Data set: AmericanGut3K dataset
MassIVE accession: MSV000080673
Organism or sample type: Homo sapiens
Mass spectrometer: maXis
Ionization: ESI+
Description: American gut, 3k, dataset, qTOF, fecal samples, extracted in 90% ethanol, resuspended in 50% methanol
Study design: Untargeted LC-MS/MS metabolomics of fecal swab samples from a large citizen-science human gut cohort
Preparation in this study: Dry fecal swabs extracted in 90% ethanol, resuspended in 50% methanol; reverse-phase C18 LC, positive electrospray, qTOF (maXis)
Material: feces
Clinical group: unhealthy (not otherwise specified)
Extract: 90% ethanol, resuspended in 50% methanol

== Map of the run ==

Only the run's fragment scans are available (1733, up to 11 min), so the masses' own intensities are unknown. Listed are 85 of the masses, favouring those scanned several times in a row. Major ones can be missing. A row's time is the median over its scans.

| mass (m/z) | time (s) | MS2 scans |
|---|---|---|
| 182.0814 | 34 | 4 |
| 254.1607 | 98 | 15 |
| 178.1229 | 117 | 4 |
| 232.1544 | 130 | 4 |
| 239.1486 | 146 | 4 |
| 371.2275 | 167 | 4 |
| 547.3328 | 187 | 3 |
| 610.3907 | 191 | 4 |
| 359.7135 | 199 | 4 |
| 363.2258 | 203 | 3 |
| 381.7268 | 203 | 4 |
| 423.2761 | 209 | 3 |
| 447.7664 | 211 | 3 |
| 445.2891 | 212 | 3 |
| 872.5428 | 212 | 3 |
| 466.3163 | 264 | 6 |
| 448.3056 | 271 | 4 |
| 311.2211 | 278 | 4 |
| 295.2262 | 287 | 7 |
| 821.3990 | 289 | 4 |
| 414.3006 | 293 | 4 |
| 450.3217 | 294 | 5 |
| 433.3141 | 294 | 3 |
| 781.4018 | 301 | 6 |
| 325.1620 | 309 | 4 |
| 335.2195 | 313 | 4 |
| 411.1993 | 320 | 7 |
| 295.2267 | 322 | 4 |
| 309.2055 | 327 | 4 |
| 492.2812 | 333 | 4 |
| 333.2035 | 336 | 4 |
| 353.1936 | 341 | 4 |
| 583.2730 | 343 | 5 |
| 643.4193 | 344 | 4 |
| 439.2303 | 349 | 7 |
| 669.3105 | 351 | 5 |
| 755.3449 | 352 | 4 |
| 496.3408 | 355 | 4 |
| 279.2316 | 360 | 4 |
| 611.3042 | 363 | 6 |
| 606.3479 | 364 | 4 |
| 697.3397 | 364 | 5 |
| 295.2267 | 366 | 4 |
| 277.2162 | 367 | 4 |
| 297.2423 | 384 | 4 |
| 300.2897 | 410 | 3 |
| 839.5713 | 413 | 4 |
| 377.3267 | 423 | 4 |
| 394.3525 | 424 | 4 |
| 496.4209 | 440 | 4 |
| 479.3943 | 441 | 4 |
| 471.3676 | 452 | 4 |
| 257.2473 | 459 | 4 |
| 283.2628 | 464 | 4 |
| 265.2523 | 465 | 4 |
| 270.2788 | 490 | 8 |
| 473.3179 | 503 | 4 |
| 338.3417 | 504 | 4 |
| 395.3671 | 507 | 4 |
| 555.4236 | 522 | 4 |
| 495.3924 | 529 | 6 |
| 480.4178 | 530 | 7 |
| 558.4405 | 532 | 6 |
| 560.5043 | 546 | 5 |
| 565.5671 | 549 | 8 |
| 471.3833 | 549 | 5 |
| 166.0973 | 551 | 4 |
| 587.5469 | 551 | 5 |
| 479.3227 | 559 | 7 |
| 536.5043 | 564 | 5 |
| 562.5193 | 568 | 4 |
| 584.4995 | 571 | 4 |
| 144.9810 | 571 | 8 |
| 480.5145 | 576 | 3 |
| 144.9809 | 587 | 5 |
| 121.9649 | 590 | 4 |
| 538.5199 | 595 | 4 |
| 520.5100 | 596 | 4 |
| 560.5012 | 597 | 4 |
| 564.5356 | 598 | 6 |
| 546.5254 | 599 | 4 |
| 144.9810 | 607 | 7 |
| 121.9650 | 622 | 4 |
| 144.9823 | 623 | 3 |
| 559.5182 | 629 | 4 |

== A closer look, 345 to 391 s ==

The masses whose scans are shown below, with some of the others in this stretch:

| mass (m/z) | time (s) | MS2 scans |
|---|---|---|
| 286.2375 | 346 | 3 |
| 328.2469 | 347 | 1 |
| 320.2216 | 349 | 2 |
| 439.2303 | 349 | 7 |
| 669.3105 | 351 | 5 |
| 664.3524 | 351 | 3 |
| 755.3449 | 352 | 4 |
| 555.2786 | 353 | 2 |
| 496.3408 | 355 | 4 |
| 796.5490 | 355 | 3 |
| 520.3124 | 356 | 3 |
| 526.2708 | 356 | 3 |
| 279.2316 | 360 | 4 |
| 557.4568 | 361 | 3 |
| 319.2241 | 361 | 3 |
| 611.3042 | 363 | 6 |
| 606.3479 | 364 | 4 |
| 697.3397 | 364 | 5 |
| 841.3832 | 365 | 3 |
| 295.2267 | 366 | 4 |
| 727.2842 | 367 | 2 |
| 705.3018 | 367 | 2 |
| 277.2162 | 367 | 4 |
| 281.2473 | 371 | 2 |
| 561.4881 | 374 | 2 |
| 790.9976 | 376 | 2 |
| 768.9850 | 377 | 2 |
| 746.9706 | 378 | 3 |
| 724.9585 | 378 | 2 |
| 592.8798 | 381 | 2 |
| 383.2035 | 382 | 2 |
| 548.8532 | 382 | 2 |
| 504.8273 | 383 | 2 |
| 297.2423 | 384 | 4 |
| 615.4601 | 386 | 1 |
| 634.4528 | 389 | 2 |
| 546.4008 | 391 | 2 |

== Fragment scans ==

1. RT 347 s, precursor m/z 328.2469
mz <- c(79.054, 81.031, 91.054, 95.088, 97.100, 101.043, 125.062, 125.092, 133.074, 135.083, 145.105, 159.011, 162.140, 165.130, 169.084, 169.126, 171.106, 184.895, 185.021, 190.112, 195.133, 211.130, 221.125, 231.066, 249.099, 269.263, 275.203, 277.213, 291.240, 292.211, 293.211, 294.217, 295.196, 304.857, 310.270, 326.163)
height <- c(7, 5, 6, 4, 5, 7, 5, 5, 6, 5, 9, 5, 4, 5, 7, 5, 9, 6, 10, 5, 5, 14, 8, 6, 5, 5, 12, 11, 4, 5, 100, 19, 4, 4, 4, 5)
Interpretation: Composition C18H34NO4+; not identified further.
Annotated peaks: 79.054: C6H7+; 91.054: C7H7+; 97.100: C7H13+; 293.211: C18H29O3+ loss of H2O + NH3

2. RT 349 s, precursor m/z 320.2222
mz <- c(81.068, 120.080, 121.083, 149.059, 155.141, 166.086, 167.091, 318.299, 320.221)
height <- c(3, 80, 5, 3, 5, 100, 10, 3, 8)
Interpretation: C19H29NO3, seen as [M+H]+. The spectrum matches Phe-C10:0, CCCCCCCCCC(=O)NC(Cc1ccccc1)C(=O)O (MSI level 2).
Annotated peaks: 120.080: C8H10N+ phenylalanine immonium; 149.059: C9H9O2+ (*C(Cc1ccccc1)C(=O)O); 166.086: C9H12NO2+ (*NC(Cc1ccccc1)C(=O)O); 320.221: precursor

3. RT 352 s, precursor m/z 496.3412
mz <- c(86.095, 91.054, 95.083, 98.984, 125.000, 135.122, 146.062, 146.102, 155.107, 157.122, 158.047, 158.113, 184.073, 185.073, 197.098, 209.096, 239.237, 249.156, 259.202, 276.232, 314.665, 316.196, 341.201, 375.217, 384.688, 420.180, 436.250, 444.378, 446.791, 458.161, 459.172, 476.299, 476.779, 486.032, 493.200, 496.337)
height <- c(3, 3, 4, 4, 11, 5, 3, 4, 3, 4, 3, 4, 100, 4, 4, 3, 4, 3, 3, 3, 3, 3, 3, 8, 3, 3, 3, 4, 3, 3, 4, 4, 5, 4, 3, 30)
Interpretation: Composition C24H51NO7P+; not identified further. Class: Glycerophospholipids.
Annotated peaks: 98.984: H4O4P+; 125.000: C2H6O4P+; 184.073: C5H15NO4P+; 496.337: precursor

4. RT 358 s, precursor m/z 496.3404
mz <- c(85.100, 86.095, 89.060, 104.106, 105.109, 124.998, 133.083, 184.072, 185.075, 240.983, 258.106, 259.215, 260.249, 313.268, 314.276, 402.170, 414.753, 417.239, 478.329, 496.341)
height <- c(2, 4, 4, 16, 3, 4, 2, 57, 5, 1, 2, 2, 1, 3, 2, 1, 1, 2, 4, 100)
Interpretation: LPC 16:0, C24H50NO7P, [M+H]+; lysophosphatidylcholine by its class-specific fragments.
Annotated peaks: 86.095: C5H12N+; 104.106: C5H14NO+; 124.998: C2H6O4P+; 184.072: C5H15NO4P+; 478.329: C24H49NO6P+ loss of H2O; 496.341: precursor

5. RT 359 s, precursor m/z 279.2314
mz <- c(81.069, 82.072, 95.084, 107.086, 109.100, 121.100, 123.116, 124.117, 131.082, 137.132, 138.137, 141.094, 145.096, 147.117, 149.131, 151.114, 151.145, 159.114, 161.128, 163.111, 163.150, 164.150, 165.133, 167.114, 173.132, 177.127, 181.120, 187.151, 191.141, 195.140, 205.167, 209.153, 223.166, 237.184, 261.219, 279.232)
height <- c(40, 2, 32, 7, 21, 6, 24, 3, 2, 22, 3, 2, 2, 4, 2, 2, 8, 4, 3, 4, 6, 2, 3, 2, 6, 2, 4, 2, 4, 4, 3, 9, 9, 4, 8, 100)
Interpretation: Composition C18H31O2+; not identified further. Class: Fatty Acyls.
Annotated peaks: 81.069: C6H9+ loss of C12H22O2; 95.084: C7H11+ loss of C11H20O2; 107.086: C8H11+ loss of C10H20O2; 109.100: C8H13+ loss of C10H18O2; 121.100: C9H13+ loss of C9H18O2; 123.116: C9H15+ loss of C9H16O2; 137.132: C10H17+ loss of C8H14O2; 147.117: C11H15+ loss of C7H16O2; 149.131: C11H17+ loss of C7H14O2; 163.111: C11H15O+ loss of C7H16O; 177.127: C12H17O+ loss of C6H14O; 209.153: C13H21O2+ loss of C5H10; 237.184: C15H25O2+ loss of C3H6; 261.219: C18H29O+ loss of H2O; 279.232: precursor

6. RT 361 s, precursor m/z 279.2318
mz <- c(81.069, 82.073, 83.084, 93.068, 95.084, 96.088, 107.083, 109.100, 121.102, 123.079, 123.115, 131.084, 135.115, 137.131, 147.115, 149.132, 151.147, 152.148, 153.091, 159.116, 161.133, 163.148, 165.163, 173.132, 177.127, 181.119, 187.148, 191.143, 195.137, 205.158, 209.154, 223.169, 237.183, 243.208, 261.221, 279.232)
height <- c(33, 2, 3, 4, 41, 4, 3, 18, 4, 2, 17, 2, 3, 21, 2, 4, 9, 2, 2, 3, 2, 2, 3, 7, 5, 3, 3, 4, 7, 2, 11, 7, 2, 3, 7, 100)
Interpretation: [M+H]+ of C18H30O2. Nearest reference: FA 18:3; the fit is partial.
Annotated peaks: 81.069: C6H9+ loss of C12H22O2; 83.084: C6H11+ loss of C12H20O2; 95.084: C7H11+ loss of C11H20O2; 109.100: C8H13+ loss of C10H18O2; 121.102: C9H13+ loss of C9H18O2; 123.079: C8H11O+ loss of C10H20O; 123.115: C9H15+ loss of C9H16O2; 131.084: C10H11+; 137.131: C10H17+ loss of C8H14O2; 147.115: C11H15+ loss of C7H16O2; 149.132: C11H17+ loss of C7H14O2; 151.147: C11H19+ loss of C7H12O2; 161.133: C12H17+ loss of C6H14O2; 163.148: C12H19+ loss of C6H12O2; 177.127: C12H17O+ loss of C6H14O; 191.143: C13H19O+ loss of C5H12O; 195.137: C12H19O2+ loss of C6H12; 223.169: C14H23O2+ loss of C4H8; 243.208: C18H27+ loss of 2 H2O; 261.221: C18H29O+ loss of H2O; 279.232: precursor

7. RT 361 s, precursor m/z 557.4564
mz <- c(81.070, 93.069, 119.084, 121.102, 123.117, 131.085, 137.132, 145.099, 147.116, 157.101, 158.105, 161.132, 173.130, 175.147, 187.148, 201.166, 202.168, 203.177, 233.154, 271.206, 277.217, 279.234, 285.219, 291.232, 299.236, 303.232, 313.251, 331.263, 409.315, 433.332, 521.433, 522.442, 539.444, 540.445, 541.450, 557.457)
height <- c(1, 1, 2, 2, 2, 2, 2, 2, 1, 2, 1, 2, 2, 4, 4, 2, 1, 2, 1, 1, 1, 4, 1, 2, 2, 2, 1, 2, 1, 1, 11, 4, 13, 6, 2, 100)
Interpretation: Appears at about the same time as scan 6, and together they fit one molecule, C18H30O2, as [M+H]+ there and [2M+H]+ here. So this ion is probably C36H61O4+.
Annotated peaks: 81.070: C6H9+; 93.069: C7H9+; 119.084: C9H11+; 123.117: C9H15+; 131.085: C10H11+; 137.132: C10H17+; 147.116: C11H15+; 157.101: C12H13+; 161.132: C12H17+; 175.147: C13H19+; 187.148: C14H19+; 203.177: C15H23+; 233.154: C15H21O2+; 285.219: C20H29O+; 291.232: C19H31O2+; 299.236: C21H31O+; 303.232: C20H31O2+; 313.251: C22H33O+; 331.263: C22H35O2+; 433.332: C27H45O4+ loss of C9H16; 521.433: C36H57O2+ loss of 2 H2O; 522.442: C36H58O2+•; 539.444: C36H59O3+ loss of H2O; 557.457: precursor

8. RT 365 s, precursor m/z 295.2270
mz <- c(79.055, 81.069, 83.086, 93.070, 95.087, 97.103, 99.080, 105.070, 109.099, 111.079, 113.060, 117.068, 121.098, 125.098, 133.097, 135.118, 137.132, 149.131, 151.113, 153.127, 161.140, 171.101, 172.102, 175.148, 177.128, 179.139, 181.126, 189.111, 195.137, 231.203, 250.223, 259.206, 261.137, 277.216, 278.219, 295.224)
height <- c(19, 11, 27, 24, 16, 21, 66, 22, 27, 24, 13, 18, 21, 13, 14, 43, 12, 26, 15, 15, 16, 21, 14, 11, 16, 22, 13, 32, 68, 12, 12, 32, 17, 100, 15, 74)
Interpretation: Composition C18H31O3+; not identified further.
Annotated peaks: 79.055: C6H7+; 81.069: C6H9+; 93.070: C7H9+; 99.080: C6H11O+ loss of C12H20O2; 105.070: C8H9+ loss of C10H22O3; 111.079: C7H11O+ loss of C11H20O2; 113.060: C6H9O2+ loss of C12H22O; 117.068: C9H9+; 137.132: C10H17+ loss of C8H14O3; 149.131: C11H17+ loss of C7H14O3; 153.127: C10H17O+ loss of C8H14O2; 171.101: C9H15O3+ loss of C9H16; 175.148: C13H19+ loss of C5H12O3; 195.137: C12H19O2+ loss of C6H12O; 259.206: C18H27O+ loss of 2 H2O; 277.216: C18H29O2+ loss of H2O; 295.224: precursor

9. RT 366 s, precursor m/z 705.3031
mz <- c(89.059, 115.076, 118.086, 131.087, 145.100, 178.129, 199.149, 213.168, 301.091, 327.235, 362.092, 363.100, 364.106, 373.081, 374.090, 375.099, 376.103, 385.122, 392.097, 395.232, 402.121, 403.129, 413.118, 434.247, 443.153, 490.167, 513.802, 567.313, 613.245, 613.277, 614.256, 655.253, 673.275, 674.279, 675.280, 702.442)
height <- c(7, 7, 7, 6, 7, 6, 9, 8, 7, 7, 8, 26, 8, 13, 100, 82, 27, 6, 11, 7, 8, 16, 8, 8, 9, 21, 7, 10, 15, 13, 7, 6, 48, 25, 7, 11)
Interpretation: Level 4: C36H41FN6O8 | [M+H]+.
Annotated peaks: 115.076: C6H11O2+; 118.086: C5H12NO2+; 145.100: C11H13+; 178.129: C5H16N5O2+; 199.149: C12H20FO+; 490.167: C28H25FNO6+; 567.313: C35H40FN4O2+ loss of CH2N2O6; 613.245: C34H34FN4O6+ loss of C2H8N2O2; 673.275: C35H38FN6O7+ loss of CH4O; 674.279: C35H39FN6O7+•

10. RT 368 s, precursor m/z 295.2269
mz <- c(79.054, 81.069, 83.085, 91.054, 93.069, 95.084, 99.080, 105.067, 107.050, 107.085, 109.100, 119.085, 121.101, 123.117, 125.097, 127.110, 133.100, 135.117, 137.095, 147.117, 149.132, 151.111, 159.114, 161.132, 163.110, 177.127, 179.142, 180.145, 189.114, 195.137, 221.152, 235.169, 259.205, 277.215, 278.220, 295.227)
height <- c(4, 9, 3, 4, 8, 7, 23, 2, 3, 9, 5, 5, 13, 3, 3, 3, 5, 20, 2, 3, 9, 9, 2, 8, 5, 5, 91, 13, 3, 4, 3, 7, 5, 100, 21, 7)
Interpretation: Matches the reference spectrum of FA 18:3;O: C18H30O3, ion [M+H]+. Only the carbons, unsaturation and extra oxygens of the chain are known.
Annotated peaks: 81.069: C6H9+; 91.054: C7H7+; 93.069: C7H9+; 95.084: C7H11+; 99.080: C6H11O+ loss of C12H20O2; 107.050: C7H7O+ loss of C11H24O2; 107.085: C8H11+ loss of C10H20O3; 119.085: C9H11+ loss of C9H20O3; 121.101: C9H13+ loss of C9H18O3; 135.117: C10H15+ loss of C8H16O3; 137.095: C9H13O+ loss of C9H18O2; 147.117: C11H15+ loss of C7H16O3; 149.132: C11H17+ loss of C7H14O3; 151.111: C10H15O+ loss of C8H16O2; 161.132: C12H17+ loss of C6H14O3; 163.110: C11H15O+ loss of C7H16O2; 177.127: C12H17O+ loss of C6H14O2; 179.142: C12H19O+ loss of C6H12O2; 195.137: C12H19O2+ loss of C6H12O; 235.169: C15H23O2+ loss of C3H8O; 259.205: C18H27O+ loss of 2 H2O; 277.215: C18H29O2+ loss of H2O; 295.227: precursor

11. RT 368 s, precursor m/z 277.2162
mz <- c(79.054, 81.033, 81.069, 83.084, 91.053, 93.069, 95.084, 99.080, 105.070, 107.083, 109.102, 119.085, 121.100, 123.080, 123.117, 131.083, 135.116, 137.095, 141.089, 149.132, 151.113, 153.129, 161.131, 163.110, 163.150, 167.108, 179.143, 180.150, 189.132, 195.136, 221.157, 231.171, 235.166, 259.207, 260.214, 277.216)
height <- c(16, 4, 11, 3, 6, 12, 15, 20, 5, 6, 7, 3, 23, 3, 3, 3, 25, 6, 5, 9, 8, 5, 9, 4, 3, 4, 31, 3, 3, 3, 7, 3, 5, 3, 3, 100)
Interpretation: Comes out with scan 10, and together they fit one molecule, C18H30O3, as [M+H]+ there and [M+H-H2O]+ here. That would make the ion C18H29O2+.
Annotated peaks: 79.054: C6H7+ loss of C12H22O2; 81.033: C5H5O+ loss of C13H24O; 81.069: C6H9+ loss of C12H20O2; 91.053: C7H7+ loss of C11H22O2; 93.069: C7H9+ loss of C11H20O2; 99.080: C6H11O+ loss of C12H18O; 105.070: C8H9+ loss of C10H20O2; 119.085: C9H11+ loss of C9H18O2; 121.100: C9H13+ loss of C9H16O2; 123.080: C8H11O+ loss of C10H18O; 123.117: C9H15+ loss of C9H14O2; 135.116: C10H15+ loss of C8H14O2; 137.095: C9H13O+ loss of C9H16O; 141.089: C8H13O2+ loss of C10H16; 149.132: C11H17+ loss of C7H12O2; 161.131: C12H17+ loss of C6H12O2; 163.110: C11H15O+ loss of C7H14O; 179.143: C12H19O+ loss of C6H10O; 195.136: C12H19O2+ loss of C6H10; 277.216: precursor

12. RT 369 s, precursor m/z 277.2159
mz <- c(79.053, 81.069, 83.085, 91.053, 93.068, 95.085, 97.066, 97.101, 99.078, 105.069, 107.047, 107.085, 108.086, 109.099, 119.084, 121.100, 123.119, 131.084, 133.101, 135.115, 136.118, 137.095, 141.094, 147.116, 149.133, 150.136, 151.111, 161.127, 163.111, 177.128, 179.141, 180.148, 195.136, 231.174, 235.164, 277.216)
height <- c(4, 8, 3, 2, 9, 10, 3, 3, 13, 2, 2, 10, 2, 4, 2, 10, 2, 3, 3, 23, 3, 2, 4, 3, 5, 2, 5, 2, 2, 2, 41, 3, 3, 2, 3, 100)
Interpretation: Comes out with scan 10, and together they fit one molecule, C18H30O3, as [M+H]+ there and [M+H-H2O]+ here. So this ion is probably C18H29O2+.
Annotated peaks: 81.069: C6H9+ loss of C12H20O2; 83.085: C6H11+ loss of C12H18O2; 91.053: C7H7+ loss of C11H22O2; 95.085: C7H11+ loss of C11H18O2; 97.101: C7H13+ loss of C11H16O2; 105.069: C8H9+ loss of C10H20O2; 107.085: C8H11+ loss of C10H18O2; 119.084: C9H11+ loss of C9H18O2; 121.100: C9H13+ loss of C9H16O2; 131.084: C10H11+ loss of C8H18O2; 135.115: C10H15+ loss of C8H14O2; 137.095: C9H13O+ loss of C9H16O; 147.116: C11H15+ loss of C7H14O2; 149.133: C11H17+ loss of C7H12O2; 151.111: C10H15O+ loss of C8H14O; 163.111: C11H15O+ loss of C7H14O; 179.141: C12H19O+ loss of C6H10O; 195.136: C12H19O2+ loss of C6H10; 231.174: C16H23O+ loss of C2H6O; 277.216: precursor

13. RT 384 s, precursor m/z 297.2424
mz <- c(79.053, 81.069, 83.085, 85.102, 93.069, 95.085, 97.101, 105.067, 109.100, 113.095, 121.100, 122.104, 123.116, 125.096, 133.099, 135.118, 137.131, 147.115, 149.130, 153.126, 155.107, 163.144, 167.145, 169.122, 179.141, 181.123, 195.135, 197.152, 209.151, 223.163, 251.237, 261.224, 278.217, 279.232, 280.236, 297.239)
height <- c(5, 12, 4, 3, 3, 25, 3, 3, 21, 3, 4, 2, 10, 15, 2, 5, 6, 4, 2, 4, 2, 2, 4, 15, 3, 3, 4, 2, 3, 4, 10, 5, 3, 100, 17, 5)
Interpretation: Composition C18H33O3+; not identified further.
Annotated peaks: 79.053: C6H7+; 81.069: C6H9+; 95.085: C7H11+; 109.100: C8H13+ loss of C10H20O3; 123.116: C9H15+ loss of C9H18O3; 125.096: C8H13O+ loss of C10H20O2; 137.131: C10H17+ loss of C8H16O3; 169.122: C10H17O2+ loss of C8H16O; 251.237: C17H31O+ loss of CH2O2; 279.232: C18H31O2+ loss of H2O; 297.239: precursor

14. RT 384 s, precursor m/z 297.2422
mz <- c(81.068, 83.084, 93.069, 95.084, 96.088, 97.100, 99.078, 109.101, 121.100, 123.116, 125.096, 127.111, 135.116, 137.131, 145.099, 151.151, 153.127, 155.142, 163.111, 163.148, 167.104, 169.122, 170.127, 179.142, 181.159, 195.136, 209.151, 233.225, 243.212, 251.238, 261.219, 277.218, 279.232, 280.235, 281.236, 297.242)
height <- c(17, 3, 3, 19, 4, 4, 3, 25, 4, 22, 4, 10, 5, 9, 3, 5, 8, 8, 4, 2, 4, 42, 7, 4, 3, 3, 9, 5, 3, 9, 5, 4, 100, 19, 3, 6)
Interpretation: Composition C18H33O3+; not identified further.
Annotated peaks: 95.084: C7H11+; 109.101: C8H13+ loss of C10H20O3; 121.100: C9H13+ loss of C9H20O3; 123.116: C9H15+ loss of C9H18O3; 127.111: C8H15O+ loss of C10H18O2; 135.116: C10H15+ loss of C8H18O3; 153.127: C10H17O+ loss of C8H16O2; 155.142: C10H19O+ loss of C8H14O2; 163.111: C11H15O+; 169.122: C10H17O2+ loss of C8H16O; 233.225: C17H29+ loss of CH2O2 + H2O; 261.219: C18H29O+ loss of 2 H2O; 279.232: C18H31O2+ loss of H2O; 297.242: precursor

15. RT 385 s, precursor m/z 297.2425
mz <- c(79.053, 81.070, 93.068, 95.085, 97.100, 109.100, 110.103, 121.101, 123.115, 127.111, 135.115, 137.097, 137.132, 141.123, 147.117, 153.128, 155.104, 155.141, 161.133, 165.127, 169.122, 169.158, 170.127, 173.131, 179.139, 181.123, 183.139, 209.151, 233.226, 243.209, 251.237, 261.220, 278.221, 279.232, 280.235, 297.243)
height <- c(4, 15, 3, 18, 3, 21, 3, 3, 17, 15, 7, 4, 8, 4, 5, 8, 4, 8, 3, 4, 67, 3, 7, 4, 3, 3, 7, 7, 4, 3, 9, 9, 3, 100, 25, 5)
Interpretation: Composition C18H33O3+; not identified further.
Annotated peaks: 81.070: C6H9+; 95.085: C7H11+; 109.100: C8H13+ loss of C10H20O3; 123.115: C9H15+ loss of C9H18O3; 127.111: C8H15O+ loss of C10H18O2; 137.132: C10H17+ loss of C8H16O3; 147.117: C11H15+; 169.122: C10H17O2+ loss of C8H16O; 251.237: C17H31O+ loss of CH2O2; 261.220: C18H29O+ loss of 2 H2O; 279.232: C18H31O2+ loss of H2O; 297.243: precursor

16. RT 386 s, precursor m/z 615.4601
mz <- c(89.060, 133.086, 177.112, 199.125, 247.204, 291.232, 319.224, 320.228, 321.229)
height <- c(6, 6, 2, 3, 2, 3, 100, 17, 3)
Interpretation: Composition C36H64NaO6+; not identified further.

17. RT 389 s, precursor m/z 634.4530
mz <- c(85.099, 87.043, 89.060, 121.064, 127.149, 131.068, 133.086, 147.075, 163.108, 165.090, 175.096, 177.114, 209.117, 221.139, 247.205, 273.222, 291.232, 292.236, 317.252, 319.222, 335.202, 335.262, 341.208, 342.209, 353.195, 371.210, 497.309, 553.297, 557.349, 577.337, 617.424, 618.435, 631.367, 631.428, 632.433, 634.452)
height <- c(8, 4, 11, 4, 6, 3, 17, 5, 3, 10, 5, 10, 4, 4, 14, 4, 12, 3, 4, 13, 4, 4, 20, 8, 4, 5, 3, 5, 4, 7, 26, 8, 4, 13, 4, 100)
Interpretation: Composition C33H64NO10+; not identified further. Class: Phenol ethers.
Annotated peaks: 87.043: C4H7O2+; 89.060: C4H9O2+; 121.064: C8H9O+; 165.090: C10H13O2+; 175.096: C8H15O4+; 209.117: C12H17O3+; 247.205: C17H27O+; 291.232: C19H31O2+; 341.208: C22H29O3+; 617.424: C33H61O10+ loss of NH3; 634.452: precursor

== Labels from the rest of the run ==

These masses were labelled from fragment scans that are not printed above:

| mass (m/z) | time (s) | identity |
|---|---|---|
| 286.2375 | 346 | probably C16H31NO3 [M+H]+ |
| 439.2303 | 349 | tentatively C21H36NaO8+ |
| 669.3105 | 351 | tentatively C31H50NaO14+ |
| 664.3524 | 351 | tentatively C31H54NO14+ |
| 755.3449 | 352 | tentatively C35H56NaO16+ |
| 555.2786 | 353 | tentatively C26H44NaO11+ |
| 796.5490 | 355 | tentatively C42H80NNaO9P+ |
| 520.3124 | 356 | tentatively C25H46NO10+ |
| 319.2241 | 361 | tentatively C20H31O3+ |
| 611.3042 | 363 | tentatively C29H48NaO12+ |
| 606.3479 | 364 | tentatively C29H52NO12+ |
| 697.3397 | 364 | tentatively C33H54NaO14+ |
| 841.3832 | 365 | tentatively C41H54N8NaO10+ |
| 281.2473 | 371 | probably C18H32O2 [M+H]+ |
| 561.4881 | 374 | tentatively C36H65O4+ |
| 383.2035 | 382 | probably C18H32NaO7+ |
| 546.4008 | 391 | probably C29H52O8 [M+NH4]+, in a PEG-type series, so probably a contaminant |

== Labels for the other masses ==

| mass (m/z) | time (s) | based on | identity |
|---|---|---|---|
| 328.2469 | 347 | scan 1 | C18H34NO4+ |
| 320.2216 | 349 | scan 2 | putatively Phe-C10:0, C19H29NO3 [M+H]+ |
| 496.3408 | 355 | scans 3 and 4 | LPC 16:0, C24H50NO7P [M+H]+ |
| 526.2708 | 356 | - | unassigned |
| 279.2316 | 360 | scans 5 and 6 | tentatively FA 18:3 or an isomer, C18H30O2 [M+H]+ |
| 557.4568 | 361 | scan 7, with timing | probably [2M+H]+ of the molecule that gives 279.2316 (tentatively FA 18:3 or an isomer) |
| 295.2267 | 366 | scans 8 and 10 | putatively FA 18:3;O, C18H30O3 [M+H]+ |
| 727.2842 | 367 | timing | probably [M+Na]+ of the molecule that gives 705.3018 (C36H41FN6O8) |
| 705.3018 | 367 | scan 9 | probably C36H41FN6O8 [M+H]+ |
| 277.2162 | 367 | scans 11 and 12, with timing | probably [M+H-H2O]+ of the molecule that gives 295.2267 (putatively FA 18:3;O) |
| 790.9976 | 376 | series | probably a PEG-type polymer or detergent, one of a series with steps of C2H4O |
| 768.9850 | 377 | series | probably a PEG-type polymer or detergent, one of a series with steps of C2H4O |
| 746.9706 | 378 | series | probably a PEG-type polymer or detergent, one of a series with steps of C2H4O |
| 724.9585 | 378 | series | probably a PEG-type polymer or detergent, one of a series with steps of C2H4O |
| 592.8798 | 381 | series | probably a PEG-type polymer or detergent, one of a series with steps of C2H4O |
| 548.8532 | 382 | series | probably a PEG-type polymer or detergent, one of a series with steps of C2H4O |
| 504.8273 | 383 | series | probably a PEG-type polymer or detergent, one of a series with steps of C2H4O |
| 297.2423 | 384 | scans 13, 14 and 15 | C18H33O3+ |
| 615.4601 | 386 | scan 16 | C36H64NaO6+ |
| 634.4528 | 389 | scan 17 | C33H64NO10+, in a PEG-type series, so probably a contaminant |

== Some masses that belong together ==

- At 360 s, 2 masses probably come from one molecule, tentatively FA 18:3 or an isomer (C18H30O2): 279.2316 [M+H]+ and 557.4568 [2M+H]+.
- At 366 s, 2 masses probably come from one molecule, putatively FA 18:3;O (C18H30O3): 295.2267 [M+H]+ and 277.2162 [M+H-H2O]+.
- At 367 s, 2 masses probably come from one molecule, C36H41FN6O8: 705.3018 [M+H]+ and 727.2842 [M+Na]+.